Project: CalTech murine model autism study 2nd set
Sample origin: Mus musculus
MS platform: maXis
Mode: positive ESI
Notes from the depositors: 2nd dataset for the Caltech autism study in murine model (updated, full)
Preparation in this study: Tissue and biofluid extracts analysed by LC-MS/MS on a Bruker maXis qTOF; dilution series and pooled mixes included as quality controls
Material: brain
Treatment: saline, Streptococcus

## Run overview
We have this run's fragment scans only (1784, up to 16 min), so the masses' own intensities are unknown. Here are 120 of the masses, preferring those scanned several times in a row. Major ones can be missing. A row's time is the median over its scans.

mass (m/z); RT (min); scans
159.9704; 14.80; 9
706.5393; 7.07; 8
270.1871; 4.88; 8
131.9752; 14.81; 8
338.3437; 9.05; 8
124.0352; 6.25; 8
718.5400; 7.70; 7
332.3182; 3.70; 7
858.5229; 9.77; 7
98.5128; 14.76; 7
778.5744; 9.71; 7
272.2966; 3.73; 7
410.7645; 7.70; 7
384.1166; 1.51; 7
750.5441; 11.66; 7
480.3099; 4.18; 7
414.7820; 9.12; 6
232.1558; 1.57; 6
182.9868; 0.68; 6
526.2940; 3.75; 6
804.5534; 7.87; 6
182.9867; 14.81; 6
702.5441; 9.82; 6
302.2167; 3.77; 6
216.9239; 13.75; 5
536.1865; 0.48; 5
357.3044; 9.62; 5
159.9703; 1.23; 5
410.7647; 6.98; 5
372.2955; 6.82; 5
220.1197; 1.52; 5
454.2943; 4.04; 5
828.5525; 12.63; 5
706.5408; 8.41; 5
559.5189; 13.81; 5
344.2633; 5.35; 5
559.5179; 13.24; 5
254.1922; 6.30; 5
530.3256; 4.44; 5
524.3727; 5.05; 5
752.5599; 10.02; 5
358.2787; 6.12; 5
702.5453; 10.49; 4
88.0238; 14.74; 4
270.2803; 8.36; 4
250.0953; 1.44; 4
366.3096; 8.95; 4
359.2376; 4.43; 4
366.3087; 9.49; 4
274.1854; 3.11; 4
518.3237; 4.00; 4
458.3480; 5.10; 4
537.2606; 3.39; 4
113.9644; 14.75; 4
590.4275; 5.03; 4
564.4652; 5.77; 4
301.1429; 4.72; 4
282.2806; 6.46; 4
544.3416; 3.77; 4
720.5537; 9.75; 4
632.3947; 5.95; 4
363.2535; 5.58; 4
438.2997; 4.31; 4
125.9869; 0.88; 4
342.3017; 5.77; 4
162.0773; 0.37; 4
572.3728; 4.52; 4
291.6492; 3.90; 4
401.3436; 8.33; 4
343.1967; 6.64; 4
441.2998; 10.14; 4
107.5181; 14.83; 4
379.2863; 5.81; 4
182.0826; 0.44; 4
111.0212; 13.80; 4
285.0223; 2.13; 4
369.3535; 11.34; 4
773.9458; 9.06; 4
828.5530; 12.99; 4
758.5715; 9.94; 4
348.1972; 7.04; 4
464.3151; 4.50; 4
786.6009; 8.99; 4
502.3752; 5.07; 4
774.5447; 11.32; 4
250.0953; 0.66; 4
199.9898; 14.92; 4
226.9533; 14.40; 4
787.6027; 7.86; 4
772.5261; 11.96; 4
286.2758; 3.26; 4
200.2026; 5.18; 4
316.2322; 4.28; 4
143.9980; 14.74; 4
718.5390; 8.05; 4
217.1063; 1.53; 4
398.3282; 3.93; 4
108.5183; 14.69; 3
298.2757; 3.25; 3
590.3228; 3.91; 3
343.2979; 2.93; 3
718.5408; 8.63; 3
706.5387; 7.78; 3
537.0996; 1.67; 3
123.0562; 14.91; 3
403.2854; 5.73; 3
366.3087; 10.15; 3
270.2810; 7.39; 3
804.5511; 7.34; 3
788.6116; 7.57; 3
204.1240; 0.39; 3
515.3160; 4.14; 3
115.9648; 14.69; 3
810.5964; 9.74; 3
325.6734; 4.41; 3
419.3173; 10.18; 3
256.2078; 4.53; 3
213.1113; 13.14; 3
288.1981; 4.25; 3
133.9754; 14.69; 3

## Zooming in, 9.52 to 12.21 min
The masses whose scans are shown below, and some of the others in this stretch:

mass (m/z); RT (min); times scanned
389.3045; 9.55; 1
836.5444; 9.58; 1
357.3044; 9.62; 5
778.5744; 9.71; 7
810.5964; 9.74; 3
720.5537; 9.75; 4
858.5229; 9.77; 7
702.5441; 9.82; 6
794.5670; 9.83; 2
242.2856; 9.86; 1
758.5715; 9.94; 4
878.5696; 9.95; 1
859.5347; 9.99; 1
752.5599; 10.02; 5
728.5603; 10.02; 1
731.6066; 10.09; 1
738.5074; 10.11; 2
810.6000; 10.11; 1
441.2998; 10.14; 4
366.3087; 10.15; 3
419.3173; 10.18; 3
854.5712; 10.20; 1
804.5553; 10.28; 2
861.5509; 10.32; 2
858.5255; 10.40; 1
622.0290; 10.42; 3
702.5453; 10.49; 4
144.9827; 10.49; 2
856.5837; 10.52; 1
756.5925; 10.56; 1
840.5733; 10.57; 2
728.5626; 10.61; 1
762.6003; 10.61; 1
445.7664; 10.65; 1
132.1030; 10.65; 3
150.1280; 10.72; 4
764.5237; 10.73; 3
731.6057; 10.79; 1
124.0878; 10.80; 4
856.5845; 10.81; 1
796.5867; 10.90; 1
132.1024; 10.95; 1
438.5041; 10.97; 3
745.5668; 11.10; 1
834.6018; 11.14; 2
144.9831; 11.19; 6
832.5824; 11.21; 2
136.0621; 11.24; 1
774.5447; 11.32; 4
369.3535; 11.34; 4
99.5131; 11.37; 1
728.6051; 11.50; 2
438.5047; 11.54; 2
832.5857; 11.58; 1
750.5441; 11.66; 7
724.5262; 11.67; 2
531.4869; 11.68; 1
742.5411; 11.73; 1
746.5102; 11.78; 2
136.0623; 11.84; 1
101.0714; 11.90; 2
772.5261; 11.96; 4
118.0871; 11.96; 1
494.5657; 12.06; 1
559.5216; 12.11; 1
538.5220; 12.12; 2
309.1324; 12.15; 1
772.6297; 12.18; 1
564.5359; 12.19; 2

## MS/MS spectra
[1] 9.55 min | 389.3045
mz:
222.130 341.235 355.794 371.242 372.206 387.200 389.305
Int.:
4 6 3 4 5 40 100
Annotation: Tentative composition C25H41O3+. Possibly formed in the source.

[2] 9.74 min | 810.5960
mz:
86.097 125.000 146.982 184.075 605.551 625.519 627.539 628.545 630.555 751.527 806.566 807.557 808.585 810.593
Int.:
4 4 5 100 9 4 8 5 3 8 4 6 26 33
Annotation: Probably PC 38:4, C46H84NO8P, as [M+H]+.
Peak assignments: 184.075 = C5H15NO4P+ | 627.539 = C41H71O4+ | 751.527 = C43H76O8P+

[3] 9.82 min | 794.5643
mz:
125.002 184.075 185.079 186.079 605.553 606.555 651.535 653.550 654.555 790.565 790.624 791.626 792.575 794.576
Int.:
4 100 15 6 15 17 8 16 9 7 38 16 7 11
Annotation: Composition C45H81NO8P+; not identified further. Class: Glycerophospholipids.
Peak assignments: 605.553 = C39H73O4+ | 794.576 = C45H81NO8P+ precursor

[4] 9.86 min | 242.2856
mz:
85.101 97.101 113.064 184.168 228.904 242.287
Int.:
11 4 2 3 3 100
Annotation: Composition C16H36N+; not identified further. Class: Organonitrogen compounds.
Peak assignments: 85.101 = C6H13+ | 97.101 = C7H13+ | 242.287 = C16H36N+ precursor

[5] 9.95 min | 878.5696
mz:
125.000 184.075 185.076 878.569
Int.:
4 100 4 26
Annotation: Lipid: PC 44:12 (C52H80NO8P, [M+H]+).
Peak assignments: 125.000 = C2H6O4P+ | 878.569 = C52H81NO8P+ precursor

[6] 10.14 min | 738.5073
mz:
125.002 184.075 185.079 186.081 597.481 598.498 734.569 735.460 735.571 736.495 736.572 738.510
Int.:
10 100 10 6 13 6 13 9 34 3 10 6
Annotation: Composition C41H73NO8P+; not identified further. Class: Glycerophospholipids.
Peak assignments: 125.002 = C2H6O4P+ | 598.498 = C35H69NO4P+ | 738.510 = C41H73NO8P+ precursor

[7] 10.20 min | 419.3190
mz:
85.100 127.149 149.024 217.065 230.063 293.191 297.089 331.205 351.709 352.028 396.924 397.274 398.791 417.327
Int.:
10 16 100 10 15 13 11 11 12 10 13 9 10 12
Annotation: Tentative composition C26H43O4+. Class: Benzene and substituted derivatives.
Possible structures for C26H42O4 [M+H]+ (probability): Diisononyl phthalate, CC(C)CCCCCCOC(=O)c1ccccc1C(=O)OCCCCCCC(C)C 11% | Octyl decyl phthalate, CCCCCCCCCCOC(=O)c1ccccc1C(=O)OCCCCCCCC 3% | something else 86%
Peak assignments: 127.149 = C9H19+ | 149.024 = C8H5O3+

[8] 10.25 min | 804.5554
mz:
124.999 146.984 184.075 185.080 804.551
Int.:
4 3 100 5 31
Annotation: Probably PC 38:7, C46H78NO8P, as [M+H]+.

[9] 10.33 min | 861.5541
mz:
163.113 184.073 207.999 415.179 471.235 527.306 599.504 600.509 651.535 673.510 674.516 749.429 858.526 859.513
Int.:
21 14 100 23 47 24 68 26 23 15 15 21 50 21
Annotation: Formula: undetermined. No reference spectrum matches.

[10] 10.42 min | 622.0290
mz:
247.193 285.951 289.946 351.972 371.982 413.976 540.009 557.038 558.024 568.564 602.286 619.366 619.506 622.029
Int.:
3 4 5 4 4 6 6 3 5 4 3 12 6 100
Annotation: Formula: undetermined. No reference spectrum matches.

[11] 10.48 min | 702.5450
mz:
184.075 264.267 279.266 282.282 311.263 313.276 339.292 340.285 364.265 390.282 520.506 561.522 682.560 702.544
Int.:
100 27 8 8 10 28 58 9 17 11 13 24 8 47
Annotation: Tentative composition C39H77NO7P+. Class: Glycerophospholipids.
Peak assignments: 184.075 = C5H15NO4P+ | 282.282 = C18H36NO+ | 313.276 = C19H37O3+ | 339.292 = C21H39O3+ | 340.285 = C20H38NO3+ | 390.282 = C20H41NO4P+ | 702.544 = C39H77NO7P+ precursor

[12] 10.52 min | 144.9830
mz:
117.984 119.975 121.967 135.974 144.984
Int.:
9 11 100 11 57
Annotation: Likely inorganic or metal-containing ion.

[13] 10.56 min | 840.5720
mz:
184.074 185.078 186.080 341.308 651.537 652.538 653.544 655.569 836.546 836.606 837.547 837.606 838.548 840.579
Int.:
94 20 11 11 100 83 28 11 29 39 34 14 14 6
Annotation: Tentative composition C44H84NNaO10P+. Another ion of the same compound would help confirm this.

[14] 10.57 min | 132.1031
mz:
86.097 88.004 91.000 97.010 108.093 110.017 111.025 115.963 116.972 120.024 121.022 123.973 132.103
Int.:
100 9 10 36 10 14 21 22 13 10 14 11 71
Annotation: [M+H]+ of C6H13NO2; a weak lead is Leucine, CC(C)CC(N)C(=O)O or something close to it.

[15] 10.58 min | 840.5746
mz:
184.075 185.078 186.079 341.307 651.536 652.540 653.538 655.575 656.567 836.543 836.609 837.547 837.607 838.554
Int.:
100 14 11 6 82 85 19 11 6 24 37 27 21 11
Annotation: Tentative composition C44H84NNaO10P+. Another ion of the same compound would help confirm this.

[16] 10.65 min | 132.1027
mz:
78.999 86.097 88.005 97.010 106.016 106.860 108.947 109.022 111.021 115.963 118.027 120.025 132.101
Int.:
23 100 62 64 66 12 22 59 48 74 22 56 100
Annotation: [M+H]+ of C6H13NO2; a weak lead is Leucine, CC(C)CC(N)C(=O)O or something close to it. Much of the strong signal is not assigned to this ion.

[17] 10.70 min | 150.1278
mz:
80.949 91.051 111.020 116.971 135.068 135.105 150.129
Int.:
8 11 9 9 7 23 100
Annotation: Tentative composition C10H16N+.

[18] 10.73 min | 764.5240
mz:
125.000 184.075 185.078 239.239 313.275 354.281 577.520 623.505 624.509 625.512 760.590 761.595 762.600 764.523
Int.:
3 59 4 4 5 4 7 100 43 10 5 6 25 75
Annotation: Composition C43H75NO8P+; not identified further.

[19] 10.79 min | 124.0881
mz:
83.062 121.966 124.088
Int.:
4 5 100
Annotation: Tentative composition C6H10N3+. A better scan would help confirm this.

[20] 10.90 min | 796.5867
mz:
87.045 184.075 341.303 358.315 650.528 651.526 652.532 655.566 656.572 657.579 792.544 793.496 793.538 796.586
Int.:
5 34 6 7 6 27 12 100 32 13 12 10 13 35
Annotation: Composition C45H83NO8P+; not identified further. Class: Glycerophospholipids.
Peak assignments: 87.045 = C4H7O2+ | 184.075 = C5H15NO4P+ | 358.315 = C24H40NO+ | 650.528 = C39H73NO4P+ | 655.566 = C43H75O4+ | 796.586 = C45H83NO8P+ precursor

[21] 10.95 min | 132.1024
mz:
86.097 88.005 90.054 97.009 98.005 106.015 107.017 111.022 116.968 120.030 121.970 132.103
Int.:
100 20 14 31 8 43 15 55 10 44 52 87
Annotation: Ion C6H14NO2+, likely [M+H]+ of C6H13NO2; structure open.

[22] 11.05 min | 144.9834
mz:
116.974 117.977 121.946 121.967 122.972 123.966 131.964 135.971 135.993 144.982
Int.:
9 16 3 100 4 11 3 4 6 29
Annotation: Likely inorganic or metal-containing ion.

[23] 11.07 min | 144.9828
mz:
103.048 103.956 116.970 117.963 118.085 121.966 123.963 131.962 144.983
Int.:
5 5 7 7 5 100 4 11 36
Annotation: Likely inorganic or metal-containing ion.

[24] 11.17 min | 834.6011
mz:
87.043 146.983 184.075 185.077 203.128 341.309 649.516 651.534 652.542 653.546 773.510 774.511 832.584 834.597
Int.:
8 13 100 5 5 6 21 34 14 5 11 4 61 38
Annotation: [M+H]+ of PC 40:6, C48H84NO8P.
Peak assignments: 87.043 = C4H7O2+ | 203.128 = C10H19O4+ | 341.309 = C21H41O3+ | 649.516 = C36H74O7P+ | 834.597 = C48H85NO8P+ precursor

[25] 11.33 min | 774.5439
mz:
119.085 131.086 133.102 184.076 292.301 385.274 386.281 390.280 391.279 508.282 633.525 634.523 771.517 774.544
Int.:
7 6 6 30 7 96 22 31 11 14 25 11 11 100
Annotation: Composition C45H77NO7P+; not identified further. Class: Glycerophospholipids.
Peak assignments: 119.085 = C9H11+ | 131.086 = C10H11+ | 133.102 = C10H13+ | 292.301 = C20H38N+ | 508.282 = C27H43NO6P+ | 774.544 = C45H77NO7P+ precursor

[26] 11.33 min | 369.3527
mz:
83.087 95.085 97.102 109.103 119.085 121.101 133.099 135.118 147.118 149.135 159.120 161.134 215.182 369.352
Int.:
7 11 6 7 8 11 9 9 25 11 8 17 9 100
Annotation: Composition C27H45+; not identified further. Class: Steroids and steroid derivatives.
Peak assignments: 83.087 = C6H11+ | 95.085 = C7H11+ | 97.102 = C7H13+ | 109.103 = C8H13+ | 119.085 = C9H11+ | 121.101 = C9H13+ | 135.118 = C10H15+ | 147.118 = C11H15+ | 149.135 = C11H17+ | 161.134 = C12H17+ | 215.182 = C16H23+ | 369.352 = C27H45+ precursor

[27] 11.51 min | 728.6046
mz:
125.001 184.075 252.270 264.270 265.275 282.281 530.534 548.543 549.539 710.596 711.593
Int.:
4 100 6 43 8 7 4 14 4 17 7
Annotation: The fragments point to hexosylceramide: HexCer 18:1;O2/18:0, C42H81NO8, [M+H]+.
Peak assignments: 252.270 = C17H34N+ | 264.270 = C18H34N+ | 282.281 = C18H36NO+ | 530.534 = C36H68NO+ | 548.543 = C36H70NO2+ | 549.539 = C40H69+ | 710.596 = C42H80NO7+

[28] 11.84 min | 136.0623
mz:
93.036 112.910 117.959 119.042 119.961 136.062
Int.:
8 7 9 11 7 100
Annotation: Composition C5H6N5+; not identified further. A better scan would help confirm this.

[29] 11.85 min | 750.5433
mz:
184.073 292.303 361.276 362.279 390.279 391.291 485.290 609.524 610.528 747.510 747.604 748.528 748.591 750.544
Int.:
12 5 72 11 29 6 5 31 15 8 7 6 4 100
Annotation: Composition C43H77NO7P+; not identified further. Class: Glycerophospholipids.
Peak assignments: 184.073 = C5H15NO4P+ | 292.303 = C20H38N+ | 361.276 = C23H37O3+ | 750.544 = C43H77NO7P+ precursor

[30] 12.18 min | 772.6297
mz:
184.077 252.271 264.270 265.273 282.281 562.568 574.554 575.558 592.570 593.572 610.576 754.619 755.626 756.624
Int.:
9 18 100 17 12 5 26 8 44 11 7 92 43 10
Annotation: Ion C44H86NO9+, likely [M+H]+ of C44H85NO9; structure open. Class: Fatty Acyls.
Peak assignments: 184.077 = C12H10NO+ | 252.271 = C17H34N+ | 264.270 = C18H34N+ | 282.281 = C18H36NO+ | 574.554 = C38H72NO2+ | 592.570 = C38H74NO3+ | 610.576 = C38H76NO4+ | 754.619 = C44H84NO8+

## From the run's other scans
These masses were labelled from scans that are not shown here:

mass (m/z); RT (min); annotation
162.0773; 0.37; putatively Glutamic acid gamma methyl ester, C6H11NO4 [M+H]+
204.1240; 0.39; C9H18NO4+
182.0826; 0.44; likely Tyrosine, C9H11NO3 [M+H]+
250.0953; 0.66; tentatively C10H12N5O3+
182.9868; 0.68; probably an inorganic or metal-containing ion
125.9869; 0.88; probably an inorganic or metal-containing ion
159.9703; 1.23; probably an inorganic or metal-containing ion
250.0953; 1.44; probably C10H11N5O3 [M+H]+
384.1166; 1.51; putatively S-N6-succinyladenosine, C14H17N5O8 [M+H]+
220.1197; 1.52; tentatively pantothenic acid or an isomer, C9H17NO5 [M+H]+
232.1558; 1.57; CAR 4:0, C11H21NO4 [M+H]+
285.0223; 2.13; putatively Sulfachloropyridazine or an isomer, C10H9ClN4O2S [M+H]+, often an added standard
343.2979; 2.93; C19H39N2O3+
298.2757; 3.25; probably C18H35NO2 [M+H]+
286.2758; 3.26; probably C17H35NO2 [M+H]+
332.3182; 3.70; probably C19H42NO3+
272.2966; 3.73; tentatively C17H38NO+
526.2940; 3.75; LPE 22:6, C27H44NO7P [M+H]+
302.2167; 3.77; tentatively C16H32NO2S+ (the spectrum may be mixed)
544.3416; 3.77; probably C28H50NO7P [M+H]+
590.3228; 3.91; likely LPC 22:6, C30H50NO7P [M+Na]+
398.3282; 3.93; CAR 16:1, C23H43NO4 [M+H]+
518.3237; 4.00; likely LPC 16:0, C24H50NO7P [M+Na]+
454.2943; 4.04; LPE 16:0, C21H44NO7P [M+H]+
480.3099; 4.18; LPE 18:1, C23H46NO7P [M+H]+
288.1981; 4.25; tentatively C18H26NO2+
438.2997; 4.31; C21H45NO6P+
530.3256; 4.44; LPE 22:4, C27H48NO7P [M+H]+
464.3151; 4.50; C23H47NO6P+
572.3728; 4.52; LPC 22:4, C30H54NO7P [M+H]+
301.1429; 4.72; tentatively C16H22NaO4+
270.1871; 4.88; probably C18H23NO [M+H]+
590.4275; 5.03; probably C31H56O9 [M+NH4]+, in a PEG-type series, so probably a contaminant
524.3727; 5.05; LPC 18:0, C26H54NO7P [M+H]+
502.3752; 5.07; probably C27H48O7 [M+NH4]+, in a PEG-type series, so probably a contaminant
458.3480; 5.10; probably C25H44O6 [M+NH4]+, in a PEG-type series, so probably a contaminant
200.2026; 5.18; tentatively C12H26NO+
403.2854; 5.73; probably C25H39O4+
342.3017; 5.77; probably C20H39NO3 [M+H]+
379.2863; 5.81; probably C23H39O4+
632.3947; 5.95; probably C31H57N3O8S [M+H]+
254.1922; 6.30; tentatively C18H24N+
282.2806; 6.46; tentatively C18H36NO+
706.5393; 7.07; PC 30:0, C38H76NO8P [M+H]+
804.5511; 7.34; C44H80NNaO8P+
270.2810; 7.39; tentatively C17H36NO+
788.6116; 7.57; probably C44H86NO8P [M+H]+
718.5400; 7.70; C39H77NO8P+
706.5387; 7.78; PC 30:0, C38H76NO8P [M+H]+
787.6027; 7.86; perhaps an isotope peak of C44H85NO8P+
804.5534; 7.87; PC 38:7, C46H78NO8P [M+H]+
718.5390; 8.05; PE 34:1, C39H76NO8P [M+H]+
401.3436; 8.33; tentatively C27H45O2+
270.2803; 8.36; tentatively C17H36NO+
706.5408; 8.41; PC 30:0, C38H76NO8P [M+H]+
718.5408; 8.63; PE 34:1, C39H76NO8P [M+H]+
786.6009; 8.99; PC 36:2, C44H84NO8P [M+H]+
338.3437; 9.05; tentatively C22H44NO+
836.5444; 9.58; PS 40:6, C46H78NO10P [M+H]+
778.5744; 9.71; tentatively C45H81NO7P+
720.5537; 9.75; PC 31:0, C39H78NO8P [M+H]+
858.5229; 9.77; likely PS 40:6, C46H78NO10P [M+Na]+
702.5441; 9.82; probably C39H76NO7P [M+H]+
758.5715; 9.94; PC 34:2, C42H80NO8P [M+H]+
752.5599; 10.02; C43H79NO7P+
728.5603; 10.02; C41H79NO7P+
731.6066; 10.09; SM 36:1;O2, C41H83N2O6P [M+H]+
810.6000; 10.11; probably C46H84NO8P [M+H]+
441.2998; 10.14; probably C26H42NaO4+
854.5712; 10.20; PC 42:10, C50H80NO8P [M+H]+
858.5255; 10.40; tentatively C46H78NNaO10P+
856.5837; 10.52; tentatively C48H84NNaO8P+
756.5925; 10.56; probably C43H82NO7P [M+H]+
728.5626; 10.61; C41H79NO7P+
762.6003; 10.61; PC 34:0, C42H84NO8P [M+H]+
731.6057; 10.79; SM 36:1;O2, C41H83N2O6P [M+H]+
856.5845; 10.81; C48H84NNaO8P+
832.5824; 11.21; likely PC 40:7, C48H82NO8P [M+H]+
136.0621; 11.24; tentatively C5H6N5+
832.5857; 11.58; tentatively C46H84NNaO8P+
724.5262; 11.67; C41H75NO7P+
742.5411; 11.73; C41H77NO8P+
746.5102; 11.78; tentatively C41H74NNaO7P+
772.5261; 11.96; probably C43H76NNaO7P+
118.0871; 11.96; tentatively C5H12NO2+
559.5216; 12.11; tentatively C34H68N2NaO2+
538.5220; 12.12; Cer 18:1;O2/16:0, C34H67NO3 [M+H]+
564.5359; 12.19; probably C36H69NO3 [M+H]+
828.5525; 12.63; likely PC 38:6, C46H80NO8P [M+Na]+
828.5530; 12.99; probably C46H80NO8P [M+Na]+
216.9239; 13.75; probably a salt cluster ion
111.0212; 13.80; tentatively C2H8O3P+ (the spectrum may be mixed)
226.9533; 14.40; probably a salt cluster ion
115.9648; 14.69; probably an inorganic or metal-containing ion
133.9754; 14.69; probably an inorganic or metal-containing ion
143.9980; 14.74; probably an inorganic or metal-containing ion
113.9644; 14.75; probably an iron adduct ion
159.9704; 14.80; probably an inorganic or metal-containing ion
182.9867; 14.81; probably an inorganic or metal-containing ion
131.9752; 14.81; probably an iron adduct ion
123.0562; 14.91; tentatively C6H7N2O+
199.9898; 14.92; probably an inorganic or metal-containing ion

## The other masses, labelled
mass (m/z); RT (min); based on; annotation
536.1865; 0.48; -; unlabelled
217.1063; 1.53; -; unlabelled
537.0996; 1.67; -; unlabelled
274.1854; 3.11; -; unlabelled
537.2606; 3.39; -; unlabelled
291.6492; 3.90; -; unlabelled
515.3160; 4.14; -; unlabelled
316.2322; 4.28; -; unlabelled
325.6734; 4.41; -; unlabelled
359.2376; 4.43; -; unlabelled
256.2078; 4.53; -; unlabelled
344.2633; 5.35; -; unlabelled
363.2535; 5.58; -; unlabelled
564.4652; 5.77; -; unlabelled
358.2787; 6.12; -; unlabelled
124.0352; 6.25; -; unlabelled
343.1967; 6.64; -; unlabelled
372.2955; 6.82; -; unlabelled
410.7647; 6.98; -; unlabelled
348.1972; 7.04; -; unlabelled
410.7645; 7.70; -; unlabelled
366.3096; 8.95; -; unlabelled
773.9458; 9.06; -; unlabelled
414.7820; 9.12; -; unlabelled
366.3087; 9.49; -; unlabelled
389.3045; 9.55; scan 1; tentatively C25H41O3+
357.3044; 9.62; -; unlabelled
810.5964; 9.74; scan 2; likely PC 38:4, C46H84NO8P [M+H]+
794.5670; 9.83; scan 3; C45H81NO8P+
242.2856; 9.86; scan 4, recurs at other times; C16H36N+ (perhaps background, or a peak's tail)
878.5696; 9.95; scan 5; PC 44:12, C52H80NO8P [M+H]+
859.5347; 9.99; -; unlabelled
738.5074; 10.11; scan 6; C41H73NO8P+
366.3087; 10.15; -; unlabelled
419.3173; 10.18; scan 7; tentatively C26H43O4+
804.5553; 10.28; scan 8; likely PC 38:7, C46H78NO8P [M+H]+
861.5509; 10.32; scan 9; unlabelled
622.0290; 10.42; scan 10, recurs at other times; unlabelled (perhaps background, or a peak's tail)
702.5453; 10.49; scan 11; tentatively C39H77NO7P+
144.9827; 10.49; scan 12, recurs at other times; probably an inorganic or metal-containing ion (perhaps background, or a peak's tail)
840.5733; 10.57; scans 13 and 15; tentatively C44H84NNaO10P+
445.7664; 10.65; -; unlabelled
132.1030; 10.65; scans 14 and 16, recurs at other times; tentatively Leucine or an isomer, C6H13NO2 [M+H]+ (perhaps background, or a peak's tail)
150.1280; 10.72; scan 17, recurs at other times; tentatively C10H16N+ (perhaps background, or a peak's tail)
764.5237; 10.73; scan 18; probably C43H75NO8P+
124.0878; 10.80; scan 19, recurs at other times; tentatively C6H10N3+ (perhaps background, or a peak's tail)
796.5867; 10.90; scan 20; C45H83NO8P+
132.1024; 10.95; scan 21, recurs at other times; probably C6H13NO2 [M+H]+ (perhaps background, or a peak's tail)
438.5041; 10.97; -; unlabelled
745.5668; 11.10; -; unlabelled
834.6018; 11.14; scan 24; PC 40:6, C48H84NO8P [M+H]+
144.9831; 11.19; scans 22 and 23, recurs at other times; probably an inorganic or metal-containing ion (perhaps background, or a peak's tail)
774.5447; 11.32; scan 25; C45H77NO7P+
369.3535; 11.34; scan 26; C27H45+
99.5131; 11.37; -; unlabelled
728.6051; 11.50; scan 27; HexCer 18:1;O2/18:0, C42H81NO8 [M+H]+
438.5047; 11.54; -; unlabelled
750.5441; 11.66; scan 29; C43H77NO7P+
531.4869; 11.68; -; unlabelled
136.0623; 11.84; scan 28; probably C5H6N5+
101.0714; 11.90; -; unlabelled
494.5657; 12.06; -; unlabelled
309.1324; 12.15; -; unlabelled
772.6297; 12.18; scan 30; probably C44H85NO9 [M+H]+
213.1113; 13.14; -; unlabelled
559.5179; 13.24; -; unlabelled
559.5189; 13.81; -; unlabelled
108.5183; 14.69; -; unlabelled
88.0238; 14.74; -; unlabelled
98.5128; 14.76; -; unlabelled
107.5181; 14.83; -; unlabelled